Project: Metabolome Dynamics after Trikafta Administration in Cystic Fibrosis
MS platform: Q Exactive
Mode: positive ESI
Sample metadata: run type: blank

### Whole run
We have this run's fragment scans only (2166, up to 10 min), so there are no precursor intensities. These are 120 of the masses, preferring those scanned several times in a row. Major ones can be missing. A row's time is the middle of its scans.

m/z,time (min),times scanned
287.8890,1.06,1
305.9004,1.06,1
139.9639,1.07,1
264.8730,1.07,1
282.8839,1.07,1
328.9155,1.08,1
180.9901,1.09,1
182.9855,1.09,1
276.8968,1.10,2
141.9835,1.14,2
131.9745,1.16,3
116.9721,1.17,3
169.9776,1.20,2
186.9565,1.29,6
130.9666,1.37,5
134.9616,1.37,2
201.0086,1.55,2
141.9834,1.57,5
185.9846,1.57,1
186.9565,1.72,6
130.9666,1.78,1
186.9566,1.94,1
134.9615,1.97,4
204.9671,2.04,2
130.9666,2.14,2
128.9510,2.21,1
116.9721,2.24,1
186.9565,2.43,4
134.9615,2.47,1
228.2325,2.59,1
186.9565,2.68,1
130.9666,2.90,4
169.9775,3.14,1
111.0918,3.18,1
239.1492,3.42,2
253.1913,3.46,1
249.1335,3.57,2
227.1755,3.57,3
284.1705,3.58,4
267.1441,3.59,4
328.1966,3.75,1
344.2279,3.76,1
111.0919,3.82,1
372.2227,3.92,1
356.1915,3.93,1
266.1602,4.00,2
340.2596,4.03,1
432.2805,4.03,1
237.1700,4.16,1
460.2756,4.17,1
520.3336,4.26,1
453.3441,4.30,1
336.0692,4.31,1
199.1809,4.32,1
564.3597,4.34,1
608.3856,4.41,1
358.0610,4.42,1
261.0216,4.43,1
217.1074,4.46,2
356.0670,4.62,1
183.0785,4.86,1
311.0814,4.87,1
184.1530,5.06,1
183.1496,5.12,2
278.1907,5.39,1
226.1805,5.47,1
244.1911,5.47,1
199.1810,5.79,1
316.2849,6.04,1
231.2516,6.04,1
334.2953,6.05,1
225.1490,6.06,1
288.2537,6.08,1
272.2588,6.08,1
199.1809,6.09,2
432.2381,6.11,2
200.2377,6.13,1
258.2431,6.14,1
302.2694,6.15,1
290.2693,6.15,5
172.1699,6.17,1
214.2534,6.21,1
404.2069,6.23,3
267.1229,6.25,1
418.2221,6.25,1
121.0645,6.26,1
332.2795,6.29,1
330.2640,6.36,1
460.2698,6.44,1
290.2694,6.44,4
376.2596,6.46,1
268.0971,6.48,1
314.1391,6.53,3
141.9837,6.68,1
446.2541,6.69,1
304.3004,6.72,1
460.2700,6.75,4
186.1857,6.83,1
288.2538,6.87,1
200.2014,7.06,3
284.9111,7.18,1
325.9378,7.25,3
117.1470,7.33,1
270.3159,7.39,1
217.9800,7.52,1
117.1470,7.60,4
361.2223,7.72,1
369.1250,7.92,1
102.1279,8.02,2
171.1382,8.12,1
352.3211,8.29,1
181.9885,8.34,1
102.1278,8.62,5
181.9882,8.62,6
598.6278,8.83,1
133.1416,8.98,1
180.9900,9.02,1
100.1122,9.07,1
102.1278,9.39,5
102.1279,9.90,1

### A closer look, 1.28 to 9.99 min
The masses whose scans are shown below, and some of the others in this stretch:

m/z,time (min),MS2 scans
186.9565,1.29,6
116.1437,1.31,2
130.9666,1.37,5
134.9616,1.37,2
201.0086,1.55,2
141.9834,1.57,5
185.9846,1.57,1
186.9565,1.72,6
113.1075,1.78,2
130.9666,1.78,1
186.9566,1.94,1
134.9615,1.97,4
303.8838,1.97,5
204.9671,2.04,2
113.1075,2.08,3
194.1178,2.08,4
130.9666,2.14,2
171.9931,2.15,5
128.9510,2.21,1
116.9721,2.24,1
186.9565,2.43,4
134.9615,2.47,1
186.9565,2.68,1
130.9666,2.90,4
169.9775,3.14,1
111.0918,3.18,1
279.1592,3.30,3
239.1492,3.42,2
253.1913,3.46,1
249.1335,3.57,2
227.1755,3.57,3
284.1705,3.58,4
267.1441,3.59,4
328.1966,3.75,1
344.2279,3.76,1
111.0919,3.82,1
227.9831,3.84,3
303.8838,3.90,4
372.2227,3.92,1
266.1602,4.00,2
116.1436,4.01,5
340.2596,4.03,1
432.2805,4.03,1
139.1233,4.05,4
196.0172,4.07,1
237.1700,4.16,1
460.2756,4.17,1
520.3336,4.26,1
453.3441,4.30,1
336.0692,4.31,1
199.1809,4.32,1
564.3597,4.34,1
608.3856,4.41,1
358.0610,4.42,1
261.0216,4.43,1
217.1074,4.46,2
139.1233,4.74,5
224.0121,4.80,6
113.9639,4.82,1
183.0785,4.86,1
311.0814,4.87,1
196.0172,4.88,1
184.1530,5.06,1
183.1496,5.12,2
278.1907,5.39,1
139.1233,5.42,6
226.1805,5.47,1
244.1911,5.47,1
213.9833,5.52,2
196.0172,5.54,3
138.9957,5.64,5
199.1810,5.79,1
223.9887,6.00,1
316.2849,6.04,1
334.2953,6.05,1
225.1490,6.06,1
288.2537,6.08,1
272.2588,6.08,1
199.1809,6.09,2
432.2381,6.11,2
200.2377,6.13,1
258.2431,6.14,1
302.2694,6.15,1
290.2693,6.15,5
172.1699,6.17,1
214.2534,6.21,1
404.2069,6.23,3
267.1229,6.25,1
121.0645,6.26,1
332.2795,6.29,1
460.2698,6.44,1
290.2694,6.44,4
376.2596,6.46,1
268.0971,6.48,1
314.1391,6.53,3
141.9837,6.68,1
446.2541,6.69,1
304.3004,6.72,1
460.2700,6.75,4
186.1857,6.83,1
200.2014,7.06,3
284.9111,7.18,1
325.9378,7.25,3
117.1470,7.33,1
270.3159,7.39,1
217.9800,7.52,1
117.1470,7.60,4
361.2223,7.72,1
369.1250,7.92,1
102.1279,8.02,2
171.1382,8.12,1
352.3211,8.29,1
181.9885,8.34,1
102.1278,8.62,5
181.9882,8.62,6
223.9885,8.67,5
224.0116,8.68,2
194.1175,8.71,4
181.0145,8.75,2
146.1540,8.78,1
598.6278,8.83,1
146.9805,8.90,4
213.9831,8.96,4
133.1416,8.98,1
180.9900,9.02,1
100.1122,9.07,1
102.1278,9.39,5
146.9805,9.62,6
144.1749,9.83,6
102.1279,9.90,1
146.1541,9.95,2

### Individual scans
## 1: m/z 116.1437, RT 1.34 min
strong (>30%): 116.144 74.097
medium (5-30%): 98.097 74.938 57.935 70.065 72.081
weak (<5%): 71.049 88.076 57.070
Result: C7H18N+; most likely C7H17N as [M+H]+. No structure assigned. Class: Organonitrogen compounds.
Chance of each structure for C7H17N [M+H]+: N,N-diethylpropan-2-amine, CCN(CC)C(C)C (0.09); N-methyl-N-propan-2-ylpropan-2-amine, CC(C)N(C)C(C)C (0.08); CCCN(CC)CC (0.06); methanidyl(dipropyl)azanium, [CH2-][NH+](CCC)CCC (0.04); other (0.73)
Assigned peaks: 57.070 C4H9+; 72.081 C4H10N+; 74.097 C4H12N+; 116.144 C7H18N+ precursor

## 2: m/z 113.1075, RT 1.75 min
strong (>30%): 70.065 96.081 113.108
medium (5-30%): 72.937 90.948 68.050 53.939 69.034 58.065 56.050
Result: C6H13N2+; most likely C6H12N2 as [M+H]+. No structure assigned.
Assigned peaks: 56.050 C3H6N+; 58.065 C3H8N+; 68.050 C4H6N+; 70.065 C4H8N+; 96.081 C6H10N+; 113.108 C6H13N2+ precursor

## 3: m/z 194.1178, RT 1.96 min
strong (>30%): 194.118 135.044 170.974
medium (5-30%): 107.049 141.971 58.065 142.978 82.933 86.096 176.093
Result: C11H16NO2+; most likely C11H15NO2 as [M+H]+. No structure assigned.
Assigned peaks: 58.065 C3H8N+; 86.096 C5H12N+; 107.049 C7H7O+; 135.044 C8H7O2+; 194.118 C11H16NO2+ precursor

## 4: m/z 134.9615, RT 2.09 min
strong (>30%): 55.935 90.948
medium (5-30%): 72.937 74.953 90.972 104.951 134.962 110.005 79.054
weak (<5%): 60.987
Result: Likely inorganic or metal-containing ion.

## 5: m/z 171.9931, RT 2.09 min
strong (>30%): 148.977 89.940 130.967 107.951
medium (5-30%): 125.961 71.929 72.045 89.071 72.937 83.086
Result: Likely inorganic or metal-containing ion.

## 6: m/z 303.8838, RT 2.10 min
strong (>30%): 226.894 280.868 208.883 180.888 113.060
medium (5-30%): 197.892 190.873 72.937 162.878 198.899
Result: Likely inorganic or metal-containing ion.

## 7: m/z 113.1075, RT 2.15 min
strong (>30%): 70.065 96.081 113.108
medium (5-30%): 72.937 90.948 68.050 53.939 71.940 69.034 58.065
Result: C6H13N2+; most likely C6H12N2 as [M+H]+. No structure assigned.
Assigned peaks: 58.065 C3H8N+; 68.050 C4H6N+; 70.065 C4H8N+; 96.081 C6H10N+; 113.108 C6H13N2+ precursor

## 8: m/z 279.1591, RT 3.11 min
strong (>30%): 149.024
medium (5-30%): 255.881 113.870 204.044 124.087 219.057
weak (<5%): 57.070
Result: C16H23O4+; most likely C16H22O4 as [M+H]+. No structure assigned.
Chance of each structure for C16H22O4 [M+H]+: Dibutyl phthalate, CCCCOC(=O)c1ccccc1C(=O)OCCCC (0.39); Diisobutyl phthalate, CC(C)COC(=O)c1ccccc1C(=O)OCC(C)C (0.15); Octyl hydrogen phthalate, CCCCCCCCOC(=O)c1ccccc1C(=O)O (0.05); Butyl isobutyl phthalate, CCCCOC(=O)c1ccccc1C(=O)OCC(C)C (0.04); other (0.37)
Assigned peaks: 57.070 C4H9+; 149.024 C8H5O3+

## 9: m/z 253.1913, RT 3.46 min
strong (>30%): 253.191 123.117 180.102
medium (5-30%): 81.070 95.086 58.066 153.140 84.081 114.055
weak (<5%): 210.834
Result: Ion formula C14H25N2O2+; adduct and structure open.
Assigned peaks: 58.066 C3H8N+; 81.070 C6H9+; 84.081 C5H10N+; 95.086 C7H11+; 114.055 C5H8NO2+; 123.117 C9H15+; 153.140 C9H17N2+; 180.102 C10H14NO2+; 253.191 C14H25N2O2+ precursor

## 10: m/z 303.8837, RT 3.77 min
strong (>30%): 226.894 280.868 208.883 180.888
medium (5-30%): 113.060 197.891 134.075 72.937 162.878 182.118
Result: Likely inorganic or metal-containing ion.

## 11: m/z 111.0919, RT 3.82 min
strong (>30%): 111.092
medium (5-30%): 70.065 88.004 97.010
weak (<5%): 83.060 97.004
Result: Ion formula C6H11N2+; adduct and structure open.
Assigned peaks: 70.065 C4H8N+; 83.060 C4H7N2+; 111.092 C6H11N2+ precursor

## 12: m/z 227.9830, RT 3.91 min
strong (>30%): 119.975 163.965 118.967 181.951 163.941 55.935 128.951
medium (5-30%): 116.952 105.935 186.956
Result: Likely inorganic or metal-containing ion.

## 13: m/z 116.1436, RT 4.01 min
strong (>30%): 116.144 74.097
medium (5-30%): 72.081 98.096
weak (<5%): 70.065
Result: C7H18N+; most likely C7H17N as [M+H]+. No structure assigned.
Chance of each structure for C7H17N [M+H]+: N,N-diethylpropan-2-amine, CCN(CC)C(C)C (0.10); CCCN(CC)CC (0.06); other (0.84)
Assigned peaks: 72.081 C4H10N+; 74.097 C4H12N+; 116.144 C7H18N+ precursor

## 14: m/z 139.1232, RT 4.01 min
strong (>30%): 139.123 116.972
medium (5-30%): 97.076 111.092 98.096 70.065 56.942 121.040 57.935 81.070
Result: Best ion formula, uncertain: C8H15N2+.
Assigned peaks: 70.065 C4H8N+; 81.070 C6H9+; 97.076 C5H9N2+; 98.096 C6H12N+; 111.092 C6H11N2+; 139.123 C8H15N2+ precursor

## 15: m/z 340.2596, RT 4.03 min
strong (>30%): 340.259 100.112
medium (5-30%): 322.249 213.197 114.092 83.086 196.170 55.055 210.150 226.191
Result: C18H34N3O3+; most likely C18H33N3O3 as [M+H]+. No structure assigned.
Chance of each structure for C18H33N3O3 [M+H]+: O=C1CCCCCNC(=O)CCCCC(=O)NCCCCCCN1 (in silico) (0.19); O=C1CCCCCNC(=O)CCCCCNC(=O)CCCCCN1 (0.07); other (0.74)
Assigned peaks: 55.055 C4H7+; 83.086 C6H11+; 100.112 C6H14N+; 114.092 C6H12NO+; 196.170 C12H22NO+; 213.197 C12H25N2O+; 226.191 C12H24N3O+; 322.249 C18H32N3O2+; 340.259 C18H34N3O3+ precursor

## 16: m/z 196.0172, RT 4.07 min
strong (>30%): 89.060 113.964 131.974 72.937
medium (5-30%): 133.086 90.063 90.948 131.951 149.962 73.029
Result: Likely inorganic or metal-containing ion.

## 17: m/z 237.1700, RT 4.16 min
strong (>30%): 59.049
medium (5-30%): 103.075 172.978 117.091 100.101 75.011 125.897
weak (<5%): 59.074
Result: C11H25O5+; most likely C11H24O5 as [M+H]+. No structure assigned.
Assigned peaks: 59.049 C3H7O+; 103.075 C5H11O2+; 117.091 C6H13O2+

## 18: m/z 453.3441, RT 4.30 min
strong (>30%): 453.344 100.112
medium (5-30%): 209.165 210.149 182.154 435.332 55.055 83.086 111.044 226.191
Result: Ion formula C24H45N4O4+; adduct and structure open. Class: Lactams.
Assigned peaks: 55.055 C4H7+; 83.086 C6H11+; 100.112 C6H14N+; 111.044 C6H7O2+; 182.154 C11H20NO+; 209.165 C12H21N2O+; 210.149 C12H20NO2+; 226.191 C12H24N3O+; 435.332 C24H43N4O3+; 453.344 C24H45N4O4+ precursor

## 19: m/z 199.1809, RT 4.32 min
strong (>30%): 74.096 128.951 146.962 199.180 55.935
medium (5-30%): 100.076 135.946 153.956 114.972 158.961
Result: Ion formula C11H23N2O+; adduct and structure open. A better scan would help confirm this. Much of the strong signal is not assigned to this ion.

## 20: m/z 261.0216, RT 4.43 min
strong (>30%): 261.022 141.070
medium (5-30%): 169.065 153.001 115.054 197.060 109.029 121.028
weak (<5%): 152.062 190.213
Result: Best ion formula, uncertain: C13H9O4S+.
Assigned peaks: 109.029 C6H5O2+; 115.054 C9H7+; 121.028 C7H5O2+; 141.070 C11H9+; 153.001 C7H5O2S+; 169.065 C12H9O+; 197.060 C13H9O2+; 261.022 C13H9O4S+ precursor

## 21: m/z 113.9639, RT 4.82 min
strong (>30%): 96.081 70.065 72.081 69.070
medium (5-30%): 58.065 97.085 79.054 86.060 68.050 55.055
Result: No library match. Formula: undetermined.

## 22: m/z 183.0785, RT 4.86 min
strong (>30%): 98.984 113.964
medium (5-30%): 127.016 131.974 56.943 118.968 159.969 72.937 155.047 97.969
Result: Tentatively Triethyl phosphate, CCOP(=O)(OCC)OCC (C6H15O4P, [M+H]+). The call may need more than this one scan.
Chance of each structure for C6H15O4P [M+H]+: Triethyl phosphate, CCOP(=O)(OCC)OCC (0.66); other (0.34)
Assigned peaks: 98.984 H4O4P+; 127.016 C2H8O4P+; 155.047 C4H12O4P+

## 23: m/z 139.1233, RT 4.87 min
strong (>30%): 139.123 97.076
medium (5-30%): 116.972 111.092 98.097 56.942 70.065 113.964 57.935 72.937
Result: Ion formula C8H15N2+; adduct and structure open.
Assigned peaks: 70.065 C4H8N+; 97.076 C5H9N2+; 98.097 C6H12N+; 111.092 C6H11N2+; 139.123 C8H15N2+ precursor

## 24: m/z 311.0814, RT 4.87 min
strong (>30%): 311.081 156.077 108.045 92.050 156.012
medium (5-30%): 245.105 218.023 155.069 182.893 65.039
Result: Level 2: Sulfadimethoxine | C12H14N4O4S | [M+H]+ | COc1cc(NS(=O)(=O)c2ccc(N)cc2)nc(OC)n1 The spectrum does not separate it from Sulfadoxine (COc1ncnc(NS(=O)(=O)c2ccc(N)cc2)c1OC).
Assigned peaks: 65.039 C5H5+; 92.050 C6H6N+; 108.045 C6H6NO+; 156.012 C6H6NO2S+; 156.077 C6H10N3O2+; 218.023 C6H8N3O4S+; 311.081 C12H15N4O4S+ precursor

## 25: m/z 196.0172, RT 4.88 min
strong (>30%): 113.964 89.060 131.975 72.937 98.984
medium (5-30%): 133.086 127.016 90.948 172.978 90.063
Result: Likely inorganic or metal-containing ion.

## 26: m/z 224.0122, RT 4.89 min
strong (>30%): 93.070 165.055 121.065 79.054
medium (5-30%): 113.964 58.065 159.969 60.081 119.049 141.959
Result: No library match. Formula: undetermined.

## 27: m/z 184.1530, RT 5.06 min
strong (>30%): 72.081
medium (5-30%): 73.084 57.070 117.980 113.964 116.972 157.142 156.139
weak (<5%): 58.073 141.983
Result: C10H19N2O+; most likely C10H18N2O as [M+H]+. No structure assigned. What was isolated is the M+1 isotope of that ion.

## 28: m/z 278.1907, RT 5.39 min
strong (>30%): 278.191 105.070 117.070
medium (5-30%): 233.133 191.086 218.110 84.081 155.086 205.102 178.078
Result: C20H23N, seen as [M+H]+. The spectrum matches Amitriptyline, CN(C)CCC=C1c2ccccc2CCc2ccccc21 (MSI level 2).
Assigned peaks: 84.081 C5H10N+; 105.070 C8H9+; 117.070 C9H9+; 155.086 C12H11+; 178.078 C14H10+•; 191.086 C15H11+; 205.102 C16H13+ from *C=C1c2ccccc2CCc2ccccc21; 218.110 C17H14+•; 233.133 C18H17+; 278.191 C20H24N+ precursor

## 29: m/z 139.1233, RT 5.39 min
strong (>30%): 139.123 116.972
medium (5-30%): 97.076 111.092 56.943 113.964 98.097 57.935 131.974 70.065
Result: Best ion formula, uncertain: C8H15N2+.

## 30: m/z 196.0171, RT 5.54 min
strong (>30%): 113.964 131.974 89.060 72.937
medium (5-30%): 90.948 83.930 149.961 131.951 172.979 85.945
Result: Likely inorganic or metal-containing ion.

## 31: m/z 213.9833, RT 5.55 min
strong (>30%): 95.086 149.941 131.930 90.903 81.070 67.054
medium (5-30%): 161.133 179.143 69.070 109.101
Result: Reads as iron adduct ion (FeC6H9N3Cl+).

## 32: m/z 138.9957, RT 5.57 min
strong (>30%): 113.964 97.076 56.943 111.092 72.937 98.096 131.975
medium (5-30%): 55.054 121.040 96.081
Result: Reads as iron adduct ion (FeC4H7N2+).

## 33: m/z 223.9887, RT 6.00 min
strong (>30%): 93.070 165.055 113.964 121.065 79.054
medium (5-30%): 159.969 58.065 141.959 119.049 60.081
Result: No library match. Formula: undetermined.

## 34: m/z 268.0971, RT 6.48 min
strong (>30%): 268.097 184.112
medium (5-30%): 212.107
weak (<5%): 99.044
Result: Ion formula C16H14NO3+; adduct and structure open. Class: Coumarins and derivatives. May be an in-source fragment.
Assigned peaks: 99.044 C5H7O2+; 184.112 C13H14N+; 212.107 C14H14NO+; 268.097 C16H14NO3+ precursor

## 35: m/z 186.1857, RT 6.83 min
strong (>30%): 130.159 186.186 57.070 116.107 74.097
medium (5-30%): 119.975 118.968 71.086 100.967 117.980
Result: C11H24NO+; most likely C11H23NO as [M+H]+. No structure assigned.
Chance of each structure for C11H23NO [M+H]+: CCC(C)CNC(=O)C(C)C(C)C (in silico) (0.11); 3-methyl-N-(2-methylbutyl)pentanamide, CCC(C)CNC(=O)CC(C)CC (0.10); N-[(2S)-2-methylbutyl]hexanamide, CCCCCC(=O)NCC(C)CC (0.08); N-pentylhexanamide, CCCCCNC(=O)CCCCC (0.06); other (0.65)
Assigned peaks: 57.070 C4H9+; 71.086 C5H11+; 74.097 C4H12N+; 116.107 C6H14NO+; 130.159 C8H20N+; 186.186 C11H24NO+ precursor

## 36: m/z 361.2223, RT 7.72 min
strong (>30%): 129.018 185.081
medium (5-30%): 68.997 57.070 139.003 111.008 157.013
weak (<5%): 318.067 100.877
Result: Neutral formula C18H32O7 ([M+H]+); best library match Tributyl citrate, SMILES C(CCC)OC(=O)C(O)(CC(=O)OCCCC)CC(=O)OCCCC.
Assigned peaks: 57.070 C4H9+ from *CCCC; 68.997 C3HO2+; 111.008 C5H3O3+; 129.018 C5H5O4+; 157.013 C6H5O5+; 185.081 C9H13O4+

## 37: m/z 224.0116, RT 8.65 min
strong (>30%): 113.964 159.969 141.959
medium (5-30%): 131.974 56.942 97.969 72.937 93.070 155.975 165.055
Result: Likely inorganic or metal-containing ion.

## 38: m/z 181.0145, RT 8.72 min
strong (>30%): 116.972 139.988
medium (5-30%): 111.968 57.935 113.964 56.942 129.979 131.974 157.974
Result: Likely inorganic or metal-containing ion.

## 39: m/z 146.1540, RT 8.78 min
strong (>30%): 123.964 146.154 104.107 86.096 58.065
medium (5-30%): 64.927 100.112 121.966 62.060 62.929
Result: C8H20NO+; most likely C8H19NO as [M+H]+. No structure assigned. Class: Organonitrogen compounds.
Chance of each structure for C8H19NO [M+H]+: CCCC[N+](C)([O-])CCC (in silico) (0.16); N-ethyl-N-propylpropan-1-amine oxide, CCC[N+]([O-])(CC)CCC (0.07); other (0.77)
Assigned peaks: 58.065 C3H8N+; 62.060 C2H8NO+; 86.096 C5H12N+; 100.112 C6H14N+; 104.107 C5H14NO+; 146.154 C8H20NO+ precursor

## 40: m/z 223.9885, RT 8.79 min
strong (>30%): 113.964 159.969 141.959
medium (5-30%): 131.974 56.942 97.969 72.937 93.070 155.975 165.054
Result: Likely inorganic or metal-containing ion.

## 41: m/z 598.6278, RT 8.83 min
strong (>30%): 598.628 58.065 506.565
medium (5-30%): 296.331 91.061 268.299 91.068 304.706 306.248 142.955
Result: Best ion formula, uncertain: C42H80N+. A better scan would help confirm this.
Chance of each structure: N,N-dioctadecylaniline, CCCCCCCCCCCCCCCCCCN(CCCCCCCCCCCCCCCCCC)c1ccccc1 as [M+H]+ (0.19); benzyl-di(heptadecyl)-methylazanium, CCCCCCCCCCCCCCCCC[N+](C)(CCCCCCCCCCCCCCCCC)Cc1ccccc1 as [M]+ (0.04); benzyl-dimethyl-tritriacontan-17-ylazanium, CCCCCCCCCCCCCCCCC(CCCCCCCCCCCCCCCC)[N+](C)(C)Cc1ccccc1 as [M]+ (0.04); other (0.73)
Assigned peaks: 58.065 C3H8N+; 296.331 C20H42N+; 506.565 C35H72N+; 598.628 C42H80N+ precursor

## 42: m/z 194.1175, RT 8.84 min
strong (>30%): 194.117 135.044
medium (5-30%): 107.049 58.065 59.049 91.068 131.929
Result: Tentatively (4-carboxyphenyl)methyl-trimethylazanium, C[N+](C)(C)Cc1ccc(C(=O)O)cc1 (C11H16NO2, [M]+).
Chance of each structure for C11H16NO2 [M]+: (4-carboxyphenyl)methyl-trimethylazanium, C[N+](C)(C)Cc1ccc(C(=O)O)cc1 (0.57); (3-carboxyphenyl)methyl-trimethylazanium, C[N+](C)(C)Cc1cccc(C(=O)O)c1 (0.06); other (0.37)
Assigned peaks: 58.065 C3H8N+; 59.049 C3H7O+; 107.049 C7H7O+; 135.044 C8H7O2+; 194.117 C11H16NO2+ precursor

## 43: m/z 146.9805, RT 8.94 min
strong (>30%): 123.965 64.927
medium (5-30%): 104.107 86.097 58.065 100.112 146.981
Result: Likely inorganic or metal-containing ion. A better scan would help confirm this.

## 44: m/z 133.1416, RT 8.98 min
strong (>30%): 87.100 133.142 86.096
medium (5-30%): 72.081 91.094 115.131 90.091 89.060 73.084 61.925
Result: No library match. Formula: undetermined. Losses from the precursor: H2O to 115.131, C3H6 to 91.094, C2H6O to 87.100.

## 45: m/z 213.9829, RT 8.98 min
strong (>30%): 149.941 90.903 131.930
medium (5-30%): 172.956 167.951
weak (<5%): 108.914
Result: Likely inorganic or metal-containing ion.

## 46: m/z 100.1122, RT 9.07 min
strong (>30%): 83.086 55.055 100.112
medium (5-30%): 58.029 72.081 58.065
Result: Ion formula C6H14N+; adduct and structure open. Class: Organonitrogen compounds. May be an in-source fragment.
Assigned peaks: 55.055 C4H7+; 58.065 C3H8N+; 72.081 C4H10N+; 83.086 C6H11+; 100.112 C6H14N+ precursor

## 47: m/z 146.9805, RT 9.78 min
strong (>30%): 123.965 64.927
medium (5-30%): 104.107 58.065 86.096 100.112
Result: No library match. Formula: undetermined.

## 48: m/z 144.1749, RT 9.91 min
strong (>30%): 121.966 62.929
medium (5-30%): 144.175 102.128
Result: Best ion formula, uncertain: C9H22N+. Much of the strong signal is not assigned to this ion.

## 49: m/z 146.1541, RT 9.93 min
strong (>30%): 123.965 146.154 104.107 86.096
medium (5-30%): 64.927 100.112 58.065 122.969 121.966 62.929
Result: C8H20NO+; most likely C8H19NO as [M+H]+. No structure assigned.

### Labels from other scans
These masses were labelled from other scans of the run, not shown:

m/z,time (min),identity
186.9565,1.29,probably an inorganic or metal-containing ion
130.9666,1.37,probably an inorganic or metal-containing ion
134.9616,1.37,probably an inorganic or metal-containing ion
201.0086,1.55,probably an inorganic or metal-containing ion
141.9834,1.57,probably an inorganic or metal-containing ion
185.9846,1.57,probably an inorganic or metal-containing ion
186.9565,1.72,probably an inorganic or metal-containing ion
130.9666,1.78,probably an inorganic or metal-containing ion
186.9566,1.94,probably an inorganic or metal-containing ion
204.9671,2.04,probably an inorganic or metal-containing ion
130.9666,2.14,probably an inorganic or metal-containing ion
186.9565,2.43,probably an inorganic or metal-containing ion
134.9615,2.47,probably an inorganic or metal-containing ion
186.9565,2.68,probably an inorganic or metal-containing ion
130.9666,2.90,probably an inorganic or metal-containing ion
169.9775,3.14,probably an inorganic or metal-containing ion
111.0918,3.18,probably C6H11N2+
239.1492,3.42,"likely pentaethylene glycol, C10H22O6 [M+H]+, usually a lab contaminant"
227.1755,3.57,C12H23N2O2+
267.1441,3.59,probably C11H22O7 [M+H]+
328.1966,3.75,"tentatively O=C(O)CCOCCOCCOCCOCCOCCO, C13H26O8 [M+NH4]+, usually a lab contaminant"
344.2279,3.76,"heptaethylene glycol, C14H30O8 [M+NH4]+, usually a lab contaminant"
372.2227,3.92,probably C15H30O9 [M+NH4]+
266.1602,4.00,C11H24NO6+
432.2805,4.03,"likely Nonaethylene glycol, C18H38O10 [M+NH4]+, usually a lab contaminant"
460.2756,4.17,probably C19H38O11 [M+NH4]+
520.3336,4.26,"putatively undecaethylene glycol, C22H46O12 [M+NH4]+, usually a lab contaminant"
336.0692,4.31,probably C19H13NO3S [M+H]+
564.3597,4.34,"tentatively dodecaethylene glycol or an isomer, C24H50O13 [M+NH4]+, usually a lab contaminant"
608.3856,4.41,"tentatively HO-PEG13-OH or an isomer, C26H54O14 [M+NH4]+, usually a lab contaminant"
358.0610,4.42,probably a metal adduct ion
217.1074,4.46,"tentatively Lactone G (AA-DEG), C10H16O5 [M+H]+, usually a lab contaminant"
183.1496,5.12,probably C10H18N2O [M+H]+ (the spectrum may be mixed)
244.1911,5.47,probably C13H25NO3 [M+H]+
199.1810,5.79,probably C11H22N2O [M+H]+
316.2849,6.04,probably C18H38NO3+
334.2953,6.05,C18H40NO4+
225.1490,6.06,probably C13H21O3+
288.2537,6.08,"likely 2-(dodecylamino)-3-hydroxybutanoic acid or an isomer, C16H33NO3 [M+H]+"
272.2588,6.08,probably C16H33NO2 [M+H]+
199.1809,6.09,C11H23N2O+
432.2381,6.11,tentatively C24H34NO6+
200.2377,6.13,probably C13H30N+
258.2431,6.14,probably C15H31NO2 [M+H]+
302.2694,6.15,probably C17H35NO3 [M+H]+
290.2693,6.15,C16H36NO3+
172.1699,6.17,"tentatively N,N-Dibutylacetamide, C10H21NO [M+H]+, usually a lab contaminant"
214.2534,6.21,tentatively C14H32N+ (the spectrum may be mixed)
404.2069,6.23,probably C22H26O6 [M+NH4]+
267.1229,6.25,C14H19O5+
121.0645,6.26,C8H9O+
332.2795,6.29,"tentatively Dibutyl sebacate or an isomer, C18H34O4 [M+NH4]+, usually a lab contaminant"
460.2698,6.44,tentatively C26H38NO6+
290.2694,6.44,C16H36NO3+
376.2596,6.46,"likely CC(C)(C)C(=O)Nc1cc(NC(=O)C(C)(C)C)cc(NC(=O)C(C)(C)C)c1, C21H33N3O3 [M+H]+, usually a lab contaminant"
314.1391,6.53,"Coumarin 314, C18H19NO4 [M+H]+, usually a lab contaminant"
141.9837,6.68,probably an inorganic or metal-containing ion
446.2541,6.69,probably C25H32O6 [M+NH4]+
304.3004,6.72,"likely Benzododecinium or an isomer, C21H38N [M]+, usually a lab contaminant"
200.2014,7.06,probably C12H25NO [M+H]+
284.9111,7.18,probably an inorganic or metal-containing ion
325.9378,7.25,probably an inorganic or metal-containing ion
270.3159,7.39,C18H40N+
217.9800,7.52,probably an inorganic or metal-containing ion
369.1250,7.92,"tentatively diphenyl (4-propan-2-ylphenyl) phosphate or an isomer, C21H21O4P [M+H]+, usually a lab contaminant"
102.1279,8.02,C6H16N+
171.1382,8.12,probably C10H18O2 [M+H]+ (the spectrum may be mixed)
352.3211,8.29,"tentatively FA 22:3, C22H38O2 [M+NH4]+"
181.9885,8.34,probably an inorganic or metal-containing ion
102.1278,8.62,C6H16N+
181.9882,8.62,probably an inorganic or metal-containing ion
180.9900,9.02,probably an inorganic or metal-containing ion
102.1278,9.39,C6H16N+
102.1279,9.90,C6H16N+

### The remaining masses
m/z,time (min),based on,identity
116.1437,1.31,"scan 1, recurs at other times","probably C7H17N [M+H]+ (perhaps background, or a peak's tail)"
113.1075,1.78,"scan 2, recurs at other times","probably C6H12N2 [M+H]+ (perhaps background, or a peak's tail)"
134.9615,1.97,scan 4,probably an inorganic or metal-containing ion
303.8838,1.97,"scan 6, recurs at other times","probably an inorganic or metal-containing ion (perhaps background, or a peak's tail)"
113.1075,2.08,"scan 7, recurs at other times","probably C6H12N2 [M+H]+ (perhaps background, or a peak's tail)"
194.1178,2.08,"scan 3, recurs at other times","probably C11H15NO2 [M+H]+ (perhaps background, or a peak's tail)"
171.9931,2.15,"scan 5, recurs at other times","probably an inorganic or metal-containing ion (perhaps background, or a peak's tail)"
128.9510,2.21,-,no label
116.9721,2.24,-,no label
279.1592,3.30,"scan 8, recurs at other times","probably C16H22O4 [M+H]+ (perhaps background, or a peak's tail)"
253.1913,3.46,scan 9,C14H25N2O2+
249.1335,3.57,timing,probably [M+H-H2O]+ of the molecule that gives 267.1441 (C11H22O7)
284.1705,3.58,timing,probably [M+NH4]+ of the molecule that gives 267.1441 (C11H22O7)
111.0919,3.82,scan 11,C6H11N2+
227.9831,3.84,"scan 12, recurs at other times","probably an inorganic or metal-containing ion (perhaps background, or a peak's tail)"
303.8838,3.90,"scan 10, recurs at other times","probably an inorganic or metal-containing ion (perhaps background, or a peak's tail)"
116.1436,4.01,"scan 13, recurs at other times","probably C7H17N [M+H]+ (perhaps background, or a peak's tail)"
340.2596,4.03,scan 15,probably C18H33N3O3 [M+H]+
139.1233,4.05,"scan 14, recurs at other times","tentatively C8H15N2+ (perhaps background, or a peak's tail)"
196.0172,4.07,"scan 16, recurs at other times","probably an inorganic or metal-containing ion (perhaps background, or a peak's tail)"
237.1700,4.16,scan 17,probably C11H24O5 [M+H]+
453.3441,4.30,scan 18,C24H45N4O4+
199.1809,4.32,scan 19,probably C11H23N2O+ (the spectrum may be mixed)
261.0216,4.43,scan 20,tentatively C13H9O4S+
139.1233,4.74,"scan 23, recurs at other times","C8H15N2+ (perhaps background, or a peak's tail)"
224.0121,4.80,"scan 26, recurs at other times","no label (perhaps background, or a peak's tail)"
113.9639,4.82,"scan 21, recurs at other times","no label (perhaps background, or a peak's tail)"
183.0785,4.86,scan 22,"tentatively Triethyl phosphate, C6H15O4P [M+H]+, usually a lab contaminant"
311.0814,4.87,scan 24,"putatively Sulfadimethoxine or an isomer, C12H14N4O4S [M+H]+, often an added standard"
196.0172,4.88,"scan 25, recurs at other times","probably an inorganic or metal-containing ion (perhaps background, or a peak's tail)"
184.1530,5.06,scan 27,perhaps an isotope peak of C10H19N2O+
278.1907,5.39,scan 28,"putatively Amitriptyline, C20H23N [M+H]+"
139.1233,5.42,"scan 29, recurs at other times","tentatively C8H15N2+ (perhaps background, or a peak's tail)"
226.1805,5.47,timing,probably [M+H-H2O]+ of the molecule that gives 244.1911 (C13H25NO3)
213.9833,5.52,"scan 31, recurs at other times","probably an iron adduct ion (perhaps background, or a peak's tail)"
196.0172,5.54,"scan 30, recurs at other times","probably an inorganic or metal-containing ion (perhaps background, or a peak's tail)"
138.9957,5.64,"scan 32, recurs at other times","probably an iron adduct ion (perhaps background, or a peak's tail)"
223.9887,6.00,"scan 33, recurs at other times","no label (perhaps background, or a peak's tail)"
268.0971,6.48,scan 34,C16H14NO3+
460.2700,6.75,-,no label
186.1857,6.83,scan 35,probably C11H23NO [M+H]+
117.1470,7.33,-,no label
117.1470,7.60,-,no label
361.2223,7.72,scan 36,"putatively Tributyl citrate, C18H32O7 [M+H]+, usually a lab contaminant"
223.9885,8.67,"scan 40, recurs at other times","probably an inorganic or metal-containing ion (perhaps background, or a peak's tail)"
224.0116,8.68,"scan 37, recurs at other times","probably an inorganic or metal-containing ion (perhaps background, or a peak's tail)"
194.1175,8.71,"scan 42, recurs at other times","tentatively (4-carboxyphenyl)methyl-trimethylazanium, C11H16NO2 [M]+, usually a lab contaminant (perhaps background, or a peak's tail)"
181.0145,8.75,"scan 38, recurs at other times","probably an inorganic or metal-containing ion (perhaps background, or a peak's tail)"
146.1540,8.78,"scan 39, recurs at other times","probably C8H19NO [M+H]+ (perhaps background, or a peak's tail)"
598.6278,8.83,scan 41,tentatively C42H80N+
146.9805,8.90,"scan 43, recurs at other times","probably an inorganic or metal-containing ion (perhaps background, or a peak's tail)"
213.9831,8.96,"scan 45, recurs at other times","probably an inorganic or metal-containing ion (perhaps background, or a peak's tail)"
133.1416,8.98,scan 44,no label
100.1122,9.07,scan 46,C6H14N+
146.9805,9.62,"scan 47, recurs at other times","no label (perhaps background, or a peak's tail)"
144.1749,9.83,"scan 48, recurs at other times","tentatively C9H22N+ (the spectrum may be mixed) (perhaps background, or a peak's tail)"
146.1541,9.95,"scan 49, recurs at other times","probably C8H19NO [M+H]+ (perhaps background, or a peak's tail)"

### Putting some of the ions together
- At 3.59 min, 3 masses probably come from one molecule, C11H22O7: 267.1441 [M+H]+, 284.1705 [M+NH4]+ and 249.1335 [M+H-H2O]+.
- At 5.47 min, 2 masses probably come from one molecule, C13H25NO3: 244.1911 [M+H]+ and 226.1805 [M+H-H2O]+.